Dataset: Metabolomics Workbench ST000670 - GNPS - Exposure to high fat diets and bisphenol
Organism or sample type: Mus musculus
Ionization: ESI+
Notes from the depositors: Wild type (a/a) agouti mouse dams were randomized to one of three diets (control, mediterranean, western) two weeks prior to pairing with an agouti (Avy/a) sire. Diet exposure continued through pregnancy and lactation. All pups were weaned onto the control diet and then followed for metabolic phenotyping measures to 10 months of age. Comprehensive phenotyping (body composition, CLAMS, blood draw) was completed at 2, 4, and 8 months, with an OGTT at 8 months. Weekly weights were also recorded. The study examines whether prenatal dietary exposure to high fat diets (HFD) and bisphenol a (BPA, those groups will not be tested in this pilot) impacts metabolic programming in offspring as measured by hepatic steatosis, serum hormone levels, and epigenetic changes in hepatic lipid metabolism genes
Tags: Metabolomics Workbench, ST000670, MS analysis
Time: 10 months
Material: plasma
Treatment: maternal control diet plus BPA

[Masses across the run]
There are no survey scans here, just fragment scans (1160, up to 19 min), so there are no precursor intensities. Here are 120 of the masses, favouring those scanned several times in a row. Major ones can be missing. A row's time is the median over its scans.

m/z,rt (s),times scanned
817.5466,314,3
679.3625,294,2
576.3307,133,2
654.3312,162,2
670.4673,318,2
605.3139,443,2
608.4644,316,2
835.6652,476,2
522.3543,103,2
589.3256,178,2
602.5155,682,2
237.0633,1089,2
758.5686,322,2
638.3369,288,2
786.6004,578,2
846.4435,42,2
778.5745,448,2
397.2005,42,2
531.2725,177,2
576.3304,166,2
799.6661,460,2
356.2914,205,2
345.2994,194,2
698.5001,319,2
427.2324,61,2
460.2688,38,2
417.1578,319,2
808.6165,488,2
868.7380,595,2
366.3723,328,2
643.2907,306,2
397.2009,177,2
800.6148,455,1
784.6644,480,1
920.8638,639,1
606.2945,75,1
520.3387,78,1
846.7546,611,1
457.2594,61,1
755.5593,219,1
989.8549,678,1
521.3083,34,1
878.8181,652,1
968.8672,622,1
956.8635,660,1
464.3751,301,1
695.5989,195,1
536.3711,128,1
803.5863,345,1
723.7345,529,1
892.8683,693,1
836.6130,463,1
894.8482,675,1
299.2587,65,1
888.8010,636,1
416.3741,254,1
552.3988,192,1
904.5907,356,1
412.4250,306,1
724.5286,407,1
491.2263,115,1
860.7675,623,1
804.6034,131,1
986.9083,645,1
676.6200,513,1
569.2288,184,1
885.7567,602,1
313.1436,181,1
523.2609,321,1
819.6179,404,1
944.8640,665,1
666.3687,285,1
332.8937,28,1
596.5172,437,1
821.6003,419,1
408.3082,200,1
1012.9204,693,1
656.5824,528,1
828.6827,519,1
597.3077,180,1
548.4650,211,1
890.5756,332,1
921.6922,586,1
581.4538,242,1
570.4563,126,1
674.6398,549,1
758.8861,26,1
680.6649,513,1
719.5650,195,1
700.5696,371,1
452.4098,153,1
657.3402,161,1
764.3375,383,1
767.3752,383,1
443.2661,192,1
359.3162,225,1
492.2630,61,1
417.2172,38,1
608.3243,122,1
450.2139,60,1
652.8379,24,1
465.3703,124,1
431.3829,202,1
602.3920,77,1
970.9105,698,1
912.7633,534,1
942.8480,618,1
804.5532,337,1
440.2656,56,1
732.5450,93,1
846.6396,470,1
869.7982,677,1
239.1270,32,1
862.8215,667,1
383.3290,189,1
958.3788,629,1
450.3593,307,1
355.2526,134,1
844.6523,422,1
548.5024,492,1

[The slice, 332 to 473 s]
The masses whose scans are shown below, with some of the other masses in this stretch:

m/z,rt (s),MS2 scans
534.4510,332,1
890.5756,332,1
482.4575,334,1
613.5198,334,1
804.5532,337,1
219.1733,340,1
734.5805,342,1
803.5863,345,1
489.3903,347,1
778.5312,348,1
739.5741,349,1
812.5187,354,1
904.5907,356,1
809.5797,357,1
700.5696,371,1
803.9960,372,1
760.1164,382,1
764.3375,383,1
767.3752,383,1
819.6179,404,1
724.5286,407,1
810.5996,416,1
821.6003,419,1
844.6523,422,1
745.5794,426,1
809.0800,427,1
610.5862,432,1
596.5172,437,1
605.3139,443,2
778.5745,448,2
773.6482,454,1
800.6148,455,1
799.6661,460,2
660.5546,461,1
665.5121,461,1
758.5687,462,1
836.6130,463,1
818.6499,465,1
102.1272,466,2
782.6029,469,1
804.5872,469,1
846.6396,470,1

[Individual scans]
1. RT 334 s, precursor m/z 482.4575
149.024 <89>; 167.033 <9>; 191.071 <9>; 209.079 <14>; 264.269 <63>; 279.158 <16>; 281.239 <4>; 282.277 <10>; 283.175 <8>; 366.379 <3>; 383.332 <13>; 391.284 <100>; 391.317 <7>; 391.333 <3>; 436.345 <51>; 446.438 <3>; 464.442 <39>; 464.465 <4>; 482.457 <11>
[M+H]+ of Cer 18:1;O2/12:0, C30H59NO3 (rule-based lipid annotation).
Assigned peaks: 482.457 precursor; 464.442 C30H58NO2+; 282.277 C18H36NO+; 264.269 C18H34N+

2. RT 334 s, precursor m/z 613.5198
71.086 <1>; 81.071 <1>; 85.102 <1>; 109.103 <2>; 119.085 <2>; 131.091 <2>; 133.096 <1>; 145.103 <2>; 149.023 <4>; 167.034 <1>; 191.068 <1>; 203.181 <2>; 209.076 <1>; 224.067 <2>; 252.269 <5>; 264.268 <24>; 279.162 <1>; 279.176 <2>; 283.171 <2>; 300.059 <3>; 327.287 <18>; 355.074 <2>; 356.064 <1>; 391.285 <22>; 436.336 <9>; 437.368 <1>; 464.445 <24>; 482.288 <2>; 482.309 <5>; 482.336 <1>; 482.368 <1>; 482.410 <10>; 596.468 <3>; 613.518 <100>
Tentative composition C40H69O4+. This scan alone may not settle the call.

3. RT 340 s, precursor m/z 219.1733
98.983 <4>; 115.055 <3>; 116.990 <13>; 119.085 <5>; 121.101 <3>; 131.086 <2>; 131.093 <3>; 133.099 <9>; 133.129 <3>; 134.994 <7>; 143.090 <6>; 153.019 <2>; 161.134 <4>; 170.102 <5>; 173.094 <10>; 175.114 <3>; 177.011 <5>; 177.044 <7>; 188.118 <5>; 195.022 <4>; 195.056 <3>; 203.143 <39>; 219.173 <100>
Tentative composition C15H23O+.

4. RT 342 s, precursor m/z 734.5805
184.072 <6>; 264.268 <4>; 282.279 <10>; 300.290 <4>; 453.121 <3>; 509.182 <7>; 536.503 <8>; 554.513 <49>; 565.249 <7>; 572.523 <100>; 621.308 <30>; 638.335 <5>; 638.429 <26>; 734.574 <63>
Losses from the precursor: C6H12O6 to 554.513. Candidate ion formulas, none certain: C40H80NO10+ 0.09. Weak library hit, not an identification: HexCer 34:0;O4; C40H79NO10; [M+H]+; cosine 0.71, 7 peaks.

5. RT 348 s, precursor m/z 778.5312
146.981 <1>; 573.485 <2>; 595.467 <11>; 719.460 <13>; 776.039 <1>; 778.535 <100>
Tentative composition C42H78NNaO8P+.
Assigned peaks: 778.535 precursor; 719.460 C39H69NaO8P+; 146.981 C2H5NaO4P+

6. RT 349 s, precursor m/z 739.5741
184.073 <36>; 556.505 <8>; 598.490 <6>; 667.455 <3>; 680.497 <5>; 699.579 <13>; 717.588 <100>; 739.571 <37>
Tentative composition C40H81N2NaO6P+. Much of the strong signal is not assigned to this ion.

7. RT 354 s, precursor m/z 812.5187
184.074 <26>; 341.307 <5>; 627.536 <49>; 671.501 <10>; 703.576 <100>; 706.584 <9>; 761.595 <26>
Tentative composition C45H76NNaO8P+. Another ion of the same compound would help confirm this.

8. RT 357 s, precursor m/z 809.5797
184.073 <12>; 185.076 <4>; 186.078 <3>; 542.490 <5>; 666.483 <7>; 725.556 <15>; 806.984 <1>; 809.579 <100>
Tentative composition C45H82N2O8P+.
Assigned peaks: 809.579 precursor; 725.556 C41H78N2O6P+; 666.483 C38H69NO6P+; 184.073 C5H15NO4P+

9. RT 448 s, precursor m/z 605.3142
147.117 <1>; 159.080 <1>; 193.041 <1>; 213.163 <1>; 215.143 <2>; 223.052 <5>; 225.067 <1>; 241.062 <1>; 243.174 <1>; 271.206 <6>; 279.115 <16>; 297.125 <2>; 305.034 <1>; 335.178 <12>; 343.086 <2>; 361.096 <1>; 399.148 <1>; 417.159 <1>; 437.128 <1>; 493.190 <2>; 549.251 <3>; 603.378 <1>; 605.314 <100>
Neutral formula C33H50O6P2 ([M+H]+); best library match Bis (2,4-di-tert-butylphenyl) pentaerythritol diphosphite, SMILES CC(C)(C)c1ccc(OP2OCC3(CO2)COP(Oc2ccc(C(C)(C)C)cc2C(C)(C)C)OC3)c(C(C)(C)C)c1.
Assigned peaks: 605.314 precursor; 335.178 C19H28O3P+; 271.206 C19H27O+; 243.174 C17H23O+; 223.052 C11H12O3P+; 215.143 C15H19O+; 213.163 C16H21+; 159.080 C11H11O+

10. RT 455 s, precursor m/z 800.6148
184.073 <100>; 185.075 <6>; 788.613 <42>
The ion is C45H87NO8P+. Class: Glycerophospholipids.
Assigned peaks: 184.073 C5H15NO4P+

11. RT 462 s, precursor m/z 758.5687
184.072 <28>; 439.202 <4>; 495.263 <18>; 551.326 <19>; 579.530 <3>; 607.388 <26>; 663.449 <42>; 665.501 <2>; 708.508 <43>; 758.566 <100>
Fragments are those of a phosphatidylcholine. Mass fits PC 34:2, C42H80NO8P, as [M+H]+. Only the total of carbons and double bonds is known.
Assigned peaks: 758.566 precursor; 184.072 C5H15NO4P+

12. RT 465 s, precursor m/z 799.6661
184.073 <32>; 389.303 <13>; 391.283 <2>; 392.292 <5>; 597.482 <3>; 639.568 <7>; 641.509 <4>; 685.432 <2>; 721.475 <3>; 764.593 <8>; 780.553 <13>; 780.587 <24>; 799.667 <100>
Fragments are those of a sphingomyelin. Mass fits SM 41:2;O2, C46H91N2O6P, as [M+H]+.
Assigned peaks: 799.667 precursor; 184.073 C5H15NO4P+

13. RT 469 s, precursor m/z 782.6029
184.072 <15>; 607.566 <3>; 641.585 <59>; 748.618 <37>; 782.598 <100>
Tentative composition C45H85NO7P+.
Assigned peaks: 782.598 precursor; 641.585 C43H77O3+; 607.566 C39H75O4+; 184.072 C5H15NO4P+

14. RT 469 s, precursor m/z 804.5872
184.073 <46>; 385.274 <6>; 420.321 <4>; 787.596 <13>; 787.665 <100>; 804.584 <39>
The ion is C47H83NO7P+. Much of the strong signal is not assigned to this ion.

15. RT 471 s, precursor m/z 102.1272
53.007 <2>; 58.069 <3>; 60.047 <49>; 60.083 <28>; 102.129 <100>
Tentative composition C6H16N+.

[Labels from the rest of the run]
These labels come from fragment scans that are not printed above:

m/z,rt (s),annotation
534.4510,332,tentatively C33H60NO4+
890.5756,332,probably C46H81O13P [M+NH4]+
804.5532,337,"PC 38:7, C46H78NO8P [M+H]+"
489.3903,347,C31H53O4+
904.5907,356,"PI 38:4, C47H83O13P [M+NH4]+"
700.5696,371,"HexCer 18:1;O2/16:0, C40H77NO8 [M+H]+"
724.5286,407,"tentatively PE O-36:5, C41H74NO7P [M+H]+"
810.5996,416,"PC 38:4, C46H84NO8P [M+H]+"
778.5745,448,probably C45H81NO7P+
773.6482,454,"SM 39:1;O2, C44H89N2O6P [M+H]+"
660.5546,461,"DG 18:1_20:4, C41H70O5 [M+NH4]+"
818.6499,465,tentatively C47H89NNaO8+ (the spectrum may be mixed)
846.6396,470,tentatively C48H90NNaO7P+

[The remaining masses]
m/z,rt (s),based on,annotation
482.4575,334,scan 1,"Cer 18:1;O2/12:0, C30H59NO3 [M+H]+"
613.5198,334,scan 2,tentatively C40H69O4+
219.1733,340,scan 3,tentatively C15H23O+
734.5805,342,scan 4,not assigned
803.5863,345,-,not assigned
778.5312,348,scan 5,tentatively C42H78NNaO8P+
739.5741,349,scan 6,tentatively C40H81N2NaO6P+ (the spectrum may be mixed)
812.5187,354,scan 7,tentatively C45H76NNaO8P+
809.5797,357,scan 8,tentatively C45H82N2O8P+
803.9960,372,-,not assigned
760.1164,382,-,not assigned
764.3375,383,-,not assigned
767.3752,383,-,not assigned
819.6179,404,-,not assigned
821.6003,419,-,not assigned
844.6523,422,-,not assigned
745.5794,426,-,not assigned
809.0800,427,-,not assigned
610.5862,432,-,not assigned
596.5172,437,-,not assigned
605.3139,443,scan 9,"putatively Bis (2,4-di-tert-butylphenyl) pentaerythritol diphosphite, C33H50O6P2 [M+H]+, usually a lab contaminant"
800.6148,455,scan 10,C45H87NO8P+
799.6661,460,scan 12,"SM 41:2;O2, C46H91N2O6P [M+H]+"
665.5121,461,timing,probably [M+Na]+ of the molecule that gives 660.5546 (DG 18:1_20:4)
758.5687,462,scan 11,"PC 34:2, C42H80NO8P [M+H]+"
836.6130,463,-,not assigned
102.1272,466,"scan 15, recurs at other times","tentatively C6H16N+ (perhaps background, or a peak's tail)"
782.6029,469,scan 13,tentatively C45H85NO7P+
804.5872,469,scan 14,probably C47H83NO7P+ (the spectrum may be mixed)

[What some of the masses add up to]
- At 461 s, 2 masses probably come from one molecule, DG 18:1_20:4 (C41H70O5): 660.5546 [M+NH4]+ and 665.5121 [M+Na]+.